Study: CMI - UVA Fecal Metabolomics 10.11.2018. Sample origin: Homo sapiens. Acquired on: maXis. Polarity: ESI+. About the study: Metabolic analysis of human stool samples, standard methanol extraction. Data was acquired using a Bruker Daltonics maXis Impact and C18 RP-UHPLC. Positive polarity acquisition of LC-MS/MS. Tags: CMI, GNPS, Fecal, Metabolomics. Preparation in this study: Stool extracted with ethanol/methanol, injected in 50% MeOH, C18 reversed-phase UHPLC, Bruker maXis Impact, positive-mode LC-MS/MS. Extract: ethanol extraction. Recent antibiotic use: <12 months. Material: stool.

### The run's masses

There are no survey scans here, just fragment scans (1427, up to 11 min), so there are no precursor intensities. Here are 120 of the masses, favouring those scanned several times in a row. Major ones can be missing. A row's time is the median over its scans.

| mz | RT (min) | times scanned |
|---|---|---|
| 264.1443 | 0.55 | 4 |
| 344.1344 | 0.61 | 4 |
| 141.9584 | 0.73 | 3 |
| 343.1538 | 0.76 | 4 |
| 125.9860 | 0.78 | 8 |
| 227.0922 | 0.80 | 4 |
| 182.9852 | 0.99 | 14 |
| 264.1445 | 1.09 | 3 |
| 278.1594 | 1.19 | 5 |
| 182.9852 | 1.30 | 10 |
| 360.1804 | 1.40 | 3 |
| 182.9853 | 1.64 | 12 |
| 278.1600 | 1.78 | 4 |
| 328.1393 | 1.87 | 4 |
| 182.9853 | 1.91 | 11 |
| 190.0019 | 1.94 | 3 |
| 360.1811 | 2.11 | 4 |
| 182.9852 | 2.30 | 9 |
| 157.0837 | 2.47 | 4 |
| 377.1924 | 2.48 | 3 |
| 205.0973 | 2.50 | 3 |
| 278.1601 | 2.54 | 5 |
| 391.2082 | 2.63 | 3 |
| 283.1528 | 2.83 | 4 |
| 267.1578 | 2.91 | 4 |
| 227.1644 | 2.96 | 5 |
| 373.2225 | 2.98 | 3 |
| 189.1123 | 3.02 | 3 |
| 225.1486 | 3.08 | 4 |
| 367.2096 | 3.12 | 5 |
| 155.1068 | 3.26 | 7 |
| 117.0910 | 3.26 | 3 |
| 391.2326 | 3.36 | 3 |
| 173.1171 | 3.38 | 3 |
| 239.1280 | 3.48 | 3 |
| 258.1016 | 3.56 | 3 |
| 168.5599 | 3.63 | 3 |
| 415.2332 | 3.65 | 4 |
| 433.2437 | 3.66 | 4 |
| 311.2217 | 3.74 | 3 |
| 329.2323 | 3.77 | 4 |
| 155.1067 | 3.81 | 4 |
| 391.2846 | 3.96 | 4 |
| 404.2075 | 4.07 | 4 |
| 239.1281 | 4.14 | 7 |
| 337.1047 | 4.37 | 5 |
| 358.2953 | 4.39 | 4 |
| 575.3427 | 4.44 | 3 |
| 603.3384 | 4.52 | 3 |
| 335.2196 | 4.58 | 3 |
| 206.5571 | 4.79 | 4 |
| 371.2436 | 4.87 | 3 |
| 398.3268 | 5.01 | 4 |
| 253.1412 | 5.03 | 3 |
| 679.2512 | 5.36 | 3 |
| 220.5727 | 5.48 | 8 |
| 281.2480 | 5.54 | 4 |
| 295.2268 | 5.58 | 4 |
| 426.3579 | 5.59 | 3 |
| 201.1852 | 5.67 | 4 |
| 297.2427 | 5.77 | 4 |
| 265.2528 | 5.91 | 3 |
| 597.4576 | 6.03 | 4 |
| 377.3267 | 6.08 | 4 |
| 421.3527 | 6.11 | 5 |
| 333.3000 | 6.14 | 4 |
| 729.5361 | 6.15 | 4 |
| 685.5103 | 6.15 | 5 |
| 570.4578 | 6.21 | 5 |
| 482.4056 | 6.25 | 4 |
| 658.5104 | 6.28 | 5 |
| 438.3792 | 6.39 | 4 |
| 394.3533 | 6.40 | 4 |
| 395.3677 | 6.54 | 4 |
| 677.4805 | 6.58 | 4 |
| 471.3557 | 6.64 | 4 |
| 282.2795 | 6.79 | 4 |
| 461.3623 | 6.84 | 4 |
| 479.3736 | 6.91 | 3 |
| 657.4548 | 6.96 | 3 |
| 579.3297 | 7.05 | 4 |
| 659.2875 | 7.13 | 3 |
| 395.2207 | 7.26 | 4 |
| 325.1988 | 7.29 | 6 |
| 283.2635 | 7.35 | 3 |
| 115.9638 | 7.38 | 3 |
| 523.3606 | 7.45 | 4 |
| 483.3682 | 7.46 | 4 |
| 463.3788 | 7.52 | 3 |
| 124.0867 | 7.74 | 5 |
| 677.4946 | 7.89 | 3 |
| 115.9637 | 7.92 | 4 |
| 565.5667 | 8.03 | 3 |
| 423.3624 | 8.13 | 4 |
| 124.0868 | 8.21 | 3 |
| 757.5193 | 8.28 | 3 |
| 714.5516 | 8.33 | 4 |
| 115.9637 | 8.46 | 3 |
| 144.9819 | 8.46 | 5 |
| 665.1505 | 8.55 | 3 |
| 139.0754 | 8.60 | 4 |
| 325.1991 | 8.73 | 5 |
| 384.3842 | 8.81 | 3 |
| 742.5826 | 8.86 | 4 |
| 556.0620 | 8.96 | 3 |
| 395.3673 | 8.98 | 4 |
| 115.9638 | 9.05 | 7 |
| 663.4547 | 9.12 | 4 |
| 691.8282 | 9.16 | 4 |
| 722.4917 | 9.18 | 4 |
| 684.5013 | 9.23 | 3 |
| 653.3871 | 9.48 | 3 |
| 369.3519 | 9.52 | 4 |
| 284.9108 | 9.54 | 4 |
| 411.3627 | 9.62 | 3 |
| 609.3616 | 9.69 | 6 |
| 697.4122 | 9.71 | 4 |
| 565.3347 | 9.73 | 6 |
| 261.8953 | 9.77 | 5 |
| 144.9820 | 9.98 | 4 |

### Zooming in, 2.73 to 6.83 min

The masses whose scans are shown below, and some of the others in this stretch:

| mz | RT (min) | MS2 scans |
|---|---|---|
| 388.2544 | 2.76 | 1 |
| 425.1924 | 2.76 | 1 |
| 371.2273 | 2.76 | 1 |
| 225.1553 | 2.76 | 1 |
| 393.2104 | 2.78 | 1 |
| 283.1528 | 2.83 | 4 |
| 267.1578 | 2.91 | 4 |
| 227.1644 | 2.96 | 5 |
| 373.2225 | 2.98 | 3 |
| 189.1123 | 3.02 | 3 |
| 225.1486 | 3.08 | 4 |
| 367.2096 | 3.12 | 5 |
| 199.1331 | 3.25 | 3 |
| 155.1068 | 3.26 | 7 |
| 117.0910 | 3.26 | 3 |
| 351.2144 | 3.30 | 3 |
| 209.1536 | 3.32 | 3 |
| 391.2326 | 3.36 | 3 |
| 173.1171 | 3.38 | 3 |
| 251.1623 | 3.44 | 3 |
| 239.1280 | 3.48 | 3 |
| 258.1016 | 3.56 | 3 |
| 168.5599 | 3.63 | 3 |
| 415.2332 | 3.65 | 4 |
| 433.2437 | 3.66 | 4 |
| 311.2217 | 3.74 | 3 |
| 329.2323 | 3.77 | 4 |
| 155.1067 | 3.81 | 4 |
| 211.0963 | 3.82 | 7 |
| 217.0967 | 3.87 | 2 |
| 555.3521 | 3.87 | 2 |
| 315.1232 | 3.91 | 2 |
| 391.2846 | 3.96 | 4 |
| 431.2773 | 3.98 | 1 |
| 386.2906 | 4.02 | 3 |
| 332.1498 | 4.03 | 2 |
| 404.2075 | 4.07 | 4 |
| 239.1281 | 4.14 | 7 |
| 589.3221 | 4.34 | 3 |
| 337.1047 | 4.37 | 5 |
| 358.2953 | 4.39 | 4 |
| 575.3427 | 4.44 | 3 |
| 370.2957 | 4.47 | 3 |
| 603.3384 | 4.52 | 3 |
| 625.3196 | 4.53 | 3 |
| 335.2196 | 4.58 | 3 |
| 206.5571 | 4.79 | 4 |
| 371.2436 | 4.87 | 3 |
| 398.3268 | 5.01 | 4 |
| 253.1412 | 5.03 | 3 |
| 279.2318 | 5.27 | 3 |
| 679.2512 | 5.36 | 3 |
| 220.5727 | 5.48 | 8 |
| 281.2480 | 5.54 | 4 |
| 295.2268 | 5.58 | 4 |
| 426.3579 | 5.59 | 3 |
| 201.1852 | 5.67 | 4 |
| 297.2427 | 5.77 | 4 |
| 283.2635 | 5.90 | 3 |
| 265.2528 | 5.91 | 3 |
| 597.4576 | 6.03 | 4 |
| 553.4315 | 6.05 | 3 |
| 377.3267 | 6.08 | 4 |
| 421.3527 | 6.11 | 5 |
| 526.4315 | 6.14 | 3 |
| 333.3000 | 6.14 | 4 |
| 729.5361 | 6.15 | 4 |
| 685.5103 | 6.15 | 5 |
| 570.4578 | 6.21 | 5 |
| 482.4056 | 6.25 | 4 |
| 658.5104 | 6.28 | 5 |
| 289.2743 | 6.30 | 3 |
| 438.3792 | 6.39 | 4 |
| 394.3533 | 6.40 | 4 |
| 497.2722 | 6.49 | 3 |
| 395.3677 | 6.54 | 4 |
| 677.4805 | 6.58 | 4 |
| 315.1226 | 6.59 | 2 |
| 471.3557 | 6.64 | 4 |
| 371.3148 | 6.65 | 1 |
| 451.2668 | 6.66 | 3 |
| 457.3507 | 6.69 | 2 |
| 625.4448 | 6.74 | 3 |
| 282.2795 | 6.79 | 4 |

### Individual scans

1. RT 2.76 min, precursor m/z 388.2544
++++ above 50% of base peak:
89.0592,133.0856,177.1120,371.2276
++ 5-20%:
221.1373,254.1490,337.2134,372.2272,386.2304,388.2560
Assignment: Likely Octaethylene glycol, OCCOCCOCCOCCOCCOCCOCCOCCO (C16H34O9, [M+NH4]+). Class: Organooxygen compounds.
Peaks:
- 388.2560: C16H38NO9+ precursor
- 371.2276: C16H35O9+ (loss of NH3)
- 177.1120: C8H17O4+ (*CCOCCOCCOCCO)
- 133.0856: C6H13O3+ (*CCOCCOCCO)
- 89.0592: C4H9O2+ (*CCOCCO)
Possible structures for C16H34O9 [M+NH4]+ (probability):
- Octaethylene glycol, OCCOCCOCCOCCOCCOCCOCCOCCO, p=0.88
- other, p=0.12

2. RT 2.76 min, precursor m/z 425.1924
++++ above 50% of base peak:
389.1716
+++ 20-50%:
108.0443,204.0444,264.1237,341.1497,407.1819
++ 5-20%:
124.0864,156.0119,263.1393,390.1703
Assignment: Ion C20H29N2O8+, likely [M+H]+ of C20H28N2O8; structure open. Class: Carboxylic acids and derivatives.
Peaks:
- 407.1819: C20H27N2O7+ (loss of H2O)
- 341.1497: C19H21N2O4+
- 263.1393: C14H19N2O3+ (loss of C6H10O5)
- 108.0443: C6H6NO+
Possible structures for C20H28N2O8 [M+H]+ (probability):
- O=C(CNC(Cc1ccccc1)C(=O)N1CCCC1C(=O)O)C(O)C(O)C(O)CO (in silico), p=0.11
- O=C(O)C1CCCN1C(=O)C(Cc1ccccc1)NCC1(O)OC(CO)C(O)C1O (in silico), p=0.04
- other, p=0.85

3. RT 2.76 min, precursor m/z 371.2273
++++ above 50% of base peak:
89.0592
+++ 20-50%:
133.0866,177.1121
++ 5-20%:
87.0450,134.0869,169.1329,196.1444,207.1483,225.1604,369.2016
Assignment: Comes out with scan 1, and the two masses fit one molecule, C16H34O9, as [M+NH4]+ there and [M+H]+ here. So this ion is probably C16H35O9+.
Peaks:
- 177.1121: C8H17O4+ (loss of C8H18O5)
- 133.0866: C6H13O3+
- 89.0592: C4H9O2+

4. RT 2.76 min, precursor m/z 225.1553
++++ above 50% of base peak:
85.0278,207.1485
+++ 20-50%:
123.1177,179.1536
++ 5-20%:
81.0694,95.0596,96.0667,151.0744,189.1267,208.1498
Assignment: Not annotated.

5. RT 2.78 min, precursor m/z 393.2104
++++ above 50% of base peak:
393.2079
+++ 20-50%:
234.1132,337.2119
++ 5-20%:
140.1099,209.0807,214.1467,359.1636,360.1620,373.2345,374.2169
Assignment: Appears at about the same time as scan 1, and the two masses fit one molecule, C16H34O9, as [M+NH4]+ there and [M+Na]+ here. Going by this scan only: No confident match or formula.

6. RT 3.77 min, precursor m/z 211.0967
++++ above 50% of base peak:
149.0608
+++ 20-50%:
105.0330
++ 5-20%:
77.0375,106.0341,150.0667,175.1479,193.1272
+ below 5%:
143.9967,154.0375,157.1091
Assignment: Best ion formula, uncertain: C11H15O4+.

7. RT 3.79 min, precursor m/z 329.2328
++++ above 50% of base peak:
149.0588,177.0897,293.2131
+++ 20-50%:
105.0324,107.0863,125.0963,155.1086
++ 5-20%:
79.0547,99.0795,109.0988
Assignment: Ion C18H33O5+, likely [M+H]+ of C18H32O5; structure open.

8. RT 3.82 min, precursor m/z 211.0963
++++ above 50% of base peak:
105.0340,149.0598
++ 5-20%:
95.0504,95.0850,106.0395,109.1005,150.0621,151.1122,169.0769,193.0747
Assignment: Ion C11H15O4+, likely [M+H]+ of C11H14O4; structure open. This scan alone may not settle the call.
Peaks:
- 149.0598: C9H9O2+ (loss of C2H6O2)
- 109.1005: C8H13+ (loss of C3H2O4)
- 105.0340: C7H5O+ (loss of C4H10O3)
- 95.0850: C7H11+ (loss of C4H4O4)
Possible structures for C11H14O4 [M+H]+ (probability):
- 2-(2-Hydroxyethoxy)ethyl benzoate, O=C(OCCOCCO)c1ccccc1, p=0.39
- 2-(methoxymethoxy)ethyl benzoate, COCOCCOC(=O)c1ccccc1, p=0.14
- other, p=0.47

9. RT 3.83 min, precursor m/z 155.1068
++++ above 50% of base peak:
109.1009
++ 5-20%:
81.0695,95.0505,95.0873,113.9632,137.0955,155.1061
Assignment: Ion C9H15O2+, likely [M+H]+ of C9H14O2; structure open. This scan alone may not settle the call.
Peaks:
- 155.1061: C9H15O2+ precursor
- 137.0955: C9H13O+ (loss of H2O)
- 109.1009: C8H13+ (loss of CH2O2)
- 81.0695: C6H9+ (loss of C3H6O2)
Possible structures for C9H14O2 [M+H]+ (probability):
- 4-methyl-2-propan-2-yl-2,3-dihydropyran-6-one, CC1=CC(=O)OC(C(C)C)C1, p=0.34
- 2-nonen-4-olide, CCCCCC1C=CC(=O)O1, p=0.14
- 2-butan-2-yl-2,3-dihydropyran-6-one, CCC(C)C1CC=CC(=O)O1, p=0.03
- 2-butyl-3-methyl-2H-furan-5-one, CCCCC1OC(=O)C=C1C, p=0.03
- 2-(3-methylcyclohexen-1-yl)acetic acid, CC1C=C(CC(=O)O)CCC1, p=0.03
- other, p=0.43

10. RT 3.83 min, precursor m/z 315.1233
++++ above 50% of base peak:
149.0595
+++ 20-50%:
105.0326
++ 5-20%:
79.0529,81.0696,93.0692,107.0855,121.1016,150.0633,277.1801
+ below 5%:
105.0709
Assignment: [M+H]+ of C18H18O5; best candidate, uncertain: Diethylene glycol dibenzoate, O=C(OCCOCCOC(=O)c1ccccc1)c1ccccc1.
Peaks:
- 149.0595: C9H9O2+ (loss of C9H10O3)
- 121.1016: C9H13+ (loss of C9H6O5)
- 107.0855: C8H11+
- 105.0326: C7H5O+
- 93.0692: C7H9+
- 81.0696: C6H9+
Possible structures for C18H18O5 [M+H]+ (probability):
- Diethylene glycol dibenzoate, O=C(OCCOCCOC(=O)c1ccccc1)c1ccccc1, p=0.60
- other, p=0.40

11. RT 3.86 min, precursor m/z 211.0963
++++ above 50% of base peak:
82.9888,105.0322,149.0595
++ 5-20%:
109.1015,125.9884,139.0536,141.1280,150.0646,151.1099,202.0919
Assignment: Composition C11H15O4+; not identified further. This scan alone may not settle the call.

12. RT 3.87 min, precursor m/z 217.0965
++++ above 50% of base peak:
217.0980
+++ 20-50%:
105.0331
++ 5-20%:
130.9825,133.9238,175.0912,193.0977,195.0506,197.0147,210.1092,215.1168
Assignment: Best ion formula, uncertain: C12H13N2O2+. This scan alone may not settle the call.

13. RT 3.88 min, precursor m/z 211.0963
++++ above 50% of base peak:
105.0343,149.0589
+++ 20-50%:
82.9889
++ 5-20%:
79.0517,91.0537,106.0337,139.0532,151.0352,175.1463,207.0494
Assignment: Ion C11H15O4+, likely [M+H]+ of C11H14O4; structure open.

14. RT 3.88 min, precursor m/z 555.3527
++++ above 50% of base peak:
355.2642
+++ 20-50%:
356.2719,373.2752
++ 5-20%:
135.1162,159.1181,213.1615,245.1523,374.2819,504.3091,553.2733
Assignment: Best ion formula, uncertain: C30H51O9+.

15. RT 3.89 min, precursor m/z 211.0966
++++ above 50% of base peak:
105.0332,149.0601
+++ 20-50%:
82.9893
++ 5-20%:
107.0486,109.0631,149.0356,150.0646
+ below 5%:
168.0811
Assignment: Ion C11H15O4+, likely [M+H]+ of C11H14O4; structure open. This scan alone may not settle the call.
Peaks:
- 149.0601: C9H9O2+ (loss of C2H6O2)
- 107.0486: C7H7O+ (loss of C4H8O3)
- 105.0332: C7H5O+ (loss of C4H10O3)
Possible structures for C11H14O4 [M+H]+ (probability):
- 2-(2-Hydroxyethoxy)ethyl benzoate, O=C(OCCOCCO)c1ccccc1, p=0.30
- 2-(methoxymethoxy)ethyl benzoate, COCOCCOC(=O)c1ccccc1, p=0.04
- other, p=0.66

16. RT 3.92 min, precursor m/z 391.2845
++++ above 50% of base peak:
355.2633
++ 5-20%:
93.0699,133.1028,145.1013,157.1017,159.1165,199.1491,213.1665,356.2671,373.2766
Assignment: [M+H-H2O]+ of C24H40O5; probably cholic acid, CC(CCC(=O)O)C1CCC2C3C(O)CC4CC(O)CCC4(C)C3CC(O)C12C or a near isomer.
Peaks:
- 355.2633: C24H35O2+ (loss of 2 H2O)
- 159.1165: C12H15+
- 157.1017: C12H13+
- 145.1013: C11H13+
- 93.0699: C7H9+
Possible structures (probability):
- cholic acid, CC(CCC(=O)O)C1CCC2C3C(O)CC4CC(O)CCC4(C)C3CC(O)C12C as [M+H-H2O]+, p=0.36
- CC(CCC(=O)O)C1CCC2C3CCC4CC(O)CCC4(C)C34OC4CC12C as [M+H]+, p=0.04
- 3beta-Hydroxy-11-oxo-5beta-cholan-24-oic Acid, CC(CCC(=O)O)C1CCC2C3CCC4CC(O)CCC4(C)C3C(=O)CC12C as [M+H]+, p=0.04
- CC(CCC(=O)O)C1CCC2C3C(O)CC4CC(O)CCC4(C)C3C(O)CC12C as [M+H-H2O]+, p=0.04
- 3alpha,12alpha,15alpha-Trihydroxy-5beta-cholan-24-oic Acid, CC(CCC(=O)O)C1CC(O)C2C3CCC4CC(O)CCC4(C)C3CC(O)C12C as [M+H-H2O]+, p=0.04
- other, p=0.48

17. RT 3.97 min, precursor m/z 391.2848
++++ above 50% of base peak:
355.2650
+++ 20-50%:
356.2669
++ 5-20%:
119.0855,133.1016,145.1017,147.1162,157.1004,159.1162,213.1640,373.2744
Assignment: Composition C24H39O4+; not identified further.

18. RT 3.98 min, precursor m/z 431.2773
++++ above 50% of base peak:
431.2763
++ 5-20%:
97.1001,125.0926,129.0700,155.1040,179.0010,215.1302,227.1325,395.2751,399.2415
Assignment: Best ion formula, uncertain: C24H40NaO5+.

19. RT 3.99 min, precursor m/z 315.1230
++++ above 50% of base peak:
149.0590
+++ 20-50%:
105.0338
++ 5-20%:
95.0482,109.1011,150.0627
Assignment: Tentatively Diethylene glycol dibenzoate, O=C(OCCOCCOC(=O)c1ccccc1)c1ccccc1 or a related isomer (C18H18O5, [M+H]+). This scan alone may not settle the call.
Peaks:
- 149.0590: C9H9O2+ (loss of C9H10O3)
- 109.1011: C8H13+
- 105.0338: C7H5O+
- 95.0482: C6H7O+
Possible structures for C18H18O5 [M+H]+ (probability):
- Diethylene glycol dibenzoate, O=C(OCCOCCOC(=O)c1ccccc1)c1ccccc1, p=0.40
- other, p=0.60

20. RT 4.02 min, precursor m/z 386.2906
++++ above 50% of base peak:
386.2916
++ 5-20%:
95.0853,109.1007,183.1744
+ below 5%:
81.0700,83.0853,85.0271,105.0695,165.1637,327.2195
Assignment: Ion C21H40NO5+, likely [M+H]+ of C21H39NO5; structure open.
Peaks:
- 386.2916: C21H40NO5+ precursor
- 183.1744: C12H23O+
- 165.1637: C12H21+
- 109.1007: C8H13+
- 105.0695: C8H9+
- 95.0853: C7H11+
- 83.0853: C6H11+
- 81.0700: C6H9+

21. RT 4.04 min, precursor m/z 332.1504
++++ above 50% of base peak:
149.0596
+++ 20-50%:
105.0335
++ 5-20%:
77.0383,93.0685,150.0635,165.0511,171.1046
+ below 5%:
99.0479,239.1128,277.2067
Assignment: Composition C18H22NO5+; not identified further. This scan alone may not settle the call.
Peaks:
- 149.0596: C9H9O2+ (loss of C9H13NO3)
- 105.0335: C7H5O+
- 77.0383: C6H5+

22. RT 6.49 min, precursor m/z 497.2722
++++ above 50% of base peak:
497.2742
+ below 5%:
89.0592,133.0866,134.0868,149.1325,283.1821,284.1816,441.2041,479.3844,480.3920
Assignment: By mass alone: 149.1325 C11H17+, 89.0592 C4H9O2+.

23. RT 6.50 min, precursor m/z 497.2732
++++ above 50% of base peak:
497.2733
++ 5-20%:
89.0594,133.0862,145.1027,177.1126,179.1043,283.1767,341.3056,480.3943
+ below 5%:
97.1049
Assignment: Best ion formula, uncertain: C24H42NaO9+. This ion alone may not settle the call.

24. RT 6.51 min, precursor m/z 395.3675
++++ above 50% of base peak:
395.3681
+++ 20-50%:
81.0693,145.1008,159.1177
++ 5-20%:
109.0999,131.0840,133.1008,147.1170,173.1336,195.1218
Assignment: Best ion formula, uncertain: C29H47+. This scan alone may not settle the call.

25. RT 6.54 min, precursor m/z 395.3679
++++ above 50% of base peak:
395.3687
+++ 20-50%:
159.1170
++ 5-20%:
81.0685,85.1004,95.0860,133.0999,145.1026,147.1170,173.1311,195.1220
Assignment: Composition C29H47+; not identified further. This scan alone may not settle the call.

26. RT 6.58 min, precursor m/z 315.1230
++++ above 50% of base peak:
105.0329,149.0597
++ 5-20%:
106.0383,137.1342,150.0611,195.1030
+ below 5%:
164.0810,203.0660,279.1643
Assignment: [M+H]+ of C18H18O5; best candidate, uncertain: Diethylene glycol dibenzoate, O=C(OCCOCCOC(=O)c1ccccc1)c1ccccc1. This scan alone may not settle the call.
Peaks:
- 149.0597: C9H9O2+ (loss of C9H10O3)
- 105.0329: C7H5O+
Possible structures for C18H18O5 [M+H]+ (probability):
- Diethylene glycol dibenzoate, O=C(OCCOCCOC(=O)c1ccccc1)c1ccccc1, p=0.57
- other, p=0.43

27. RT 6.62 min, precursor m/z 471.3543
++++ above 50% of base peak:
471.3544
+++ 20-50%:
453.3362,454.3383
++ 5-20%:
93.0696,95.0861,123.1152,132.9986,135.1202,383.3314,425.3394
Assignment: Best ion formula, uncertain: C24H47N4O5+. The call may need more than this one scan.

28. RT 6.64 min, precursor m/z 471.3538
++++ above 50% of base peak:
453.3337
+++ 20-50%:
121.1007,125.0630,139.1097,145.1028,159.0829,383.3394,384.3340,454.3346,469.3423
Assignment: By mass alone: 121.1007 C9H13+.

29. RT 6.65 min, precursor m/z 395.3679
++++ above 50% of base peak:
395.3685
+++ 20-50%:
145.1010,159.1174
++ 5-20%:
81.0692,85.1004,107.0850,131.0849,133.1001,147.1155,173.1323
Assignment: Best ion formula, uncertain: C29H47+. Class: Steroids and steroid derivatives.
Peaks:
- 395.3685: C29H47+ precursor
- 173.1323: C13H17+
- 159.1174: C12H15+
- 145.1010: C11H13+
- 133.1001: C10H13+
- 131.0849: C10H11+
- 107.0850: C8H11+
- 85.1004: C6H13+
- 81.0692: C6H9+
Possible structures (probability):
- Ikshusterol, CCC(CCC(C)C1CCC2C3C(O)C=C4CC(O)CCC4(C)C3CCC12C)C(C)C as [M+H-2H2O]+, p=0.19
- Stigmast-4-ene-3,6-diol, CCC(CCC(C)C1CCC2C3CC(O)C4=CC(O)CCC4(C)C3CCC12C)C(C)C as [M+H-2H2O]+, p=0.04
- CCC(CCC(C)C1CCC2C3C=CC4=CC=CCC4(C)C3CCC12C)C(C)C as [M+H]+, p=0.04
- other, p=0.73

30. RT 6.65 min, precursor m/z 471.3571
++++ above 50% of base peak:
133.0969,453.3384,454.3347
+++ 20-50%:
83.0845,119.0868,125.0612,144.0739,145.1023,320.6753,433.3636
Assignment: By mass alone: 133.0969 C5H13N2O2+.

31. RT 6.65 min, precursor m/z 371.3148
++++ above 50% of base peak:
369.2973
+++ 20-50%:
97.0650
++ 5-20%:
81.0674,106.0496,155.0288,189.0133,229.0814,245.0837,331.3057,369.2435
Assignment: By mass alone: 106.0496 C3H8NO3+, 97.0650 C6H9O+.

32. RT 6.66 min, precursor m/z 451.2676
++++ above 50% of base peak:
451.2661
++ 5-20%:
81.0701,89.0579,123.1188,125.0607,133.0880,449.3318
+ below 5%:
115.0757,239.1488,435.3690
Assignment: By mass alone: 115.0757 C6H11O2+, 81.0701 C6H9+.

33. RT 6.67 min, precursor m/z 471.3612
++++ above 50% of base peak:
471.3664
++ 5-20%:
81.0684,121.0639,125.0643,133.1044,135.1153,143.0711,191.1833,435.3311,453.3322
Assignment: Not annotated.

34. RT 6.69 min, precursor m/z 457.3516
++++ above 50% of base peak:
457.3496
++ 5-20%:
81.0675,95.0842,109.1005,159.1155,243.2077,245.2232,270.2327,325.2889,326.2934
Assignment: By mass alone: 109.1005 C8H13+.

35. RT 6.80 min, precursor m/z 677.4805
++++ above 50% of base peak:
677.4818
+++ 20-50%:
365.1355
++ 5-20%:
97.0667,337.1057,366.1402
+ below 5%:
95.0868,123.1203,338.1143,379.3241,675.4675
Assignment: Unknown.

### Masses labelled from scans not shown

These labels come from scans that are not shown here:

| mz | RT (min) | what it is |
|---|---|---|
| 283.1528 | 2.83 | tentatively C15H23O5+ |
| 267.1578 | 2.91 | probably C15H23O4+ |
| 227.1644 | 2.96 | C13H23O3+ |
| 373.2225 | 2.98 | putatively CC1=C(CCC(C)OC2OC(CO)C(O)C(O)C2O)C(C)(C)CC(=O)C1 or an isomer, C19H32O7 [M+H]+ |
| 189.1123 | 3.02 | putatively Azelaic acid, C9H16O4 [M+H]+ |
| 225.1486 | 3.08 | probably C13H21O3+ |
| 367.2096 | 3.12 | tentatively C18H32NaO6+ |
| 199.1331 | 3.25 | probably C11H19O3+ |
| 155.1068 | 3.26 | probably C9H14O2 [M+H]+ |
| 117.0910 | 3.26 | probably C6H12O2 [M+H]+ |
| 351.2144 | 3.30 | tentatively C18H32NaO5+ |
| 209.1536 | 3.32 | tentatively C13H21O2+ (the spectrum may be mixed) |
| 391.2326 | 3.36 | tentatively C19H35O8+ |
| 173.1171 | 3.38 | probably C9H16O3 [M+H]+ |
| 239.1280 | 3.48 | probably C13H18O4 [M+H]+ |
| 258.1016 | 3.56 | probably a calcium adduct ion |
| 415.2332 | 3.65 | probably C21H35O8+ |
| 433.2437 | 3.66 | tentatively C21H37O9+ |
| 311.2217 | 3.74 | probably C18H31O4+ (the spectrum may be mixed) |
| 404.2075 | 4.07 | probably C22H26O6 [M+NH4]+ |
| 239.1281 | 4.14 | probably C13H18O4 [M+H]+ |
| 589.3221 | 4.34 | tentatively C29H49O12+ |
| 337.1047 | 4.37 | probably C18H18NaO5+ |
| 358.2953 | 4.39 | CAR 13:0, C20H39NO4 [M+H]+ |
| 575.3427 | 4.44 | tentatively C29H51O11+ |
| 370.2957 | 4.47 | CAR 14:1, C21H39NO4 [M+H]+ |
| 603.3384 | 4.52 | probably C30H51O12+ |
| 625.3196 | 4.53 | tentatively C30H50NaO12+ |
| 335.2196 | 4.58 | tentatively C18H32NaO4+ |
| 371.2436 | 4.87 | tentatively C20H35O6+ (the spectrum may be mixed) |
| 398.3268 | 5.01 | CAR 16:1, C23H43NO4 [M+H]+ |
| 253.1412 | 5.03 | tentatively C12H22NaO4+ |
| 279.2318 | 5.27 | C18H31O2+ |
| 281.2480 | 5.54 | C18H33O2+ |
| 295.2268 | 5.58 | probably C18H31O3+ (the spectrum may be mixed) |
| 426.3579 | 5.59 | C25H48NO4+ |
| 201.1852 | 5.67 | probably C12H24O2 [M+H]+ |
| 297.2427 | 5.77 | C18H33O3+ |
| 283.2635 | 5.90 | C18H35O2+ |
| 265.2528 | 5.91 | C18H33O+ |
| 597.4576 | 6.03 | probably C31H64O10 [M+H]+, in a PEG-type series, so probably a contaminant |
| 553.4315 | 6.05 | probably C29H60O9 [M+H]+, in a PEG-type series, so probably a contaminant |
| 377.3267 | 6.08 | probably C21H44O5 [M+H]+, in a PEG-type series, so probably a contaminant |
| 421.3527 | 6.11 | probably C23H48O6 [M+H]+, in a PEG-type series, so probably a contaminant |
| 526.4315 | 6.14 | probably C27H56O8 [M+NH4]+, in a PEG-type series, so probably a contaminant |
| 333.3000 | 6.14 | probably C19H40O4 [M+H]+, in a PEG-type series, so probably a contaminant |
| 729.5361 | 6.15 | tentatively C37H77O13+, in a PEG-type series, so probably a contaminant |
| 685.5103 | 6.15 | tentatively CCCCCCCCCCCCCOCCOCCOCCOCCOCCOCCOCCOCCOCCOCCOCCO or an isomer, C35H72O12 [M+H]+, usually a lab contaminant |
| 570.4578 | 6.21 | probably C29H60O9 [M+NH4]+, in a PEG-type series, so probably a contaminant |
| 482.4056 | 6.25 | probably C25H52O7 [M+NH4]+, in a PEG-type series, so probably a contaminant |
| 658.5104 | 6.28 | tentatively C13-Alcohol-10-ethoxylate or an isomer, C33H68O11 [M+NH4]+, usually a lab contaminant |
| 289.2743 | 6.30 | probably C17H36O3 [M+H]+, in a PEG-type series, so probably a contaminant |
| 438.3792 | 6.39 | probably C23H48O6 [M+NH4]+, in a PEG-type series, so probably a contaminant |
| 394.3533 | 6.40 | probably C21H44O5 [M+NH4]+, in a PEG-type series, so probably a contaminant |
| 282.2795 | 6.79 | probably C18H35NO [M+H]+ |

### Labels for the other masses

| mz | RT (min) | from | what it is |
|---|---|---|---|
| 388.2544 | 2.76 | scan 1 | likely Octaethylene glycol, C16H34O9 [M+NH4]+, usually a lab contaminant |
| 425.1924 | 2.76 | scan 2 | probably C20H28N2O8 [M+H]+ |
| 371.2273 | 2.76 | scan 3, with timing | probably [M+H]+ of the molecule that gives 388.2544 (likely Octaethylene glycol), usually a lab contaminant |
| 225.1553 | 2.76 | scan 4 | unknown |
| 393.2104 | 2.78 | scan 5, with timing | probably [M+Na]+ of the molecule that gives 388.2544 (likely Octaethylene glycol), usually a lab contaminant |
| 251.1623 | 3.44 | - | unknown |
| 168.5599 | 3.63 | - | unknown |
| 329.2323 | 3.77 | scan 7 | probably C18H32O5 [M+H]+ |
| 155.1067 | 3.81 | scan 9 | probably C9H14O2 [M+H]+ |
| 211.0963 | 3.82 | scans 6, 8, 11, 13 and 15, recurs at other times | probably C11H14O4 [M+H]+ (perhaps background, or a peak's tail) |
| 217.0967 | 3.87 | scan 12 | tentatively C12H13N2O2+ |
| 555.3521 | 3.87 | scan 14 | tentatively C30H51O9+ |
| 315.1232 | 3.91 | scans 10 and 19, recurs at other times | tentatively Diethylene glycol dibenzoate, C18H18O5 [M+H]+, usually a lab contaminant (perhaps background, or a peak's tail) |
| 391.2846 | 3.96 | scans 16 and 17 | likely cholic acid or an isomer, C24H40O5 [M+H-H2O]+ |
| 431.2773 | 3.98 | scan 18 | tentatively C24H40NaO5+ |
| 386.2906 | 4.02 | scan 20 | probably C21H39NO5 [M+H]+ |
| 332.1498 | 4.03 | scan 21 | probably C18H22NO5+ |
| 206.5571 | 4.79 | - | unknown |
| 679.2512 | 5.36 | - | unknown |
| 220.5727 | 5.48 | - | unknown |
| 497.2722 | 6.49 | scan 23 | tentatively C24H42NaO9+ |
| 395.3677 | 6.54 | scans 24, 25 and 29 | tentatively C29H47+ |
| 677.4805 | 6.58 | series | likely a PEG-type polymer or detergent, in a series 44.026 Da apart in neutral mass |
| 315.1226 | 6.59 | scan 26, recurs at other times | tentatively Diethylene glycol dibenzoate, C18H18O5 [M+H]+, usually a lab contaminant (perhaps background, or a peak's tail) |
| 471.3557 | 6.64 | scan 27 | tentatively C24H47N4O5+ |
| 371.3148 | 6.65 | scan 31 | unknown |
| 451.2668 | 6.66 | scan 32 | unknown |
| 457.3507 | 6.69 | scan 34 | unknown |
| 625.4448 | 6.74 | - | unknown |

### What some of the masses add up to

- At 2.76 min, 3 masses probably come from one molecule, likely Octaethylene glycol (C16H34O9), usually a lab contaminant: 388.2544 [M+NH4]+, 371.2273 [M+H]+ and 393.2104 [M+Na]+.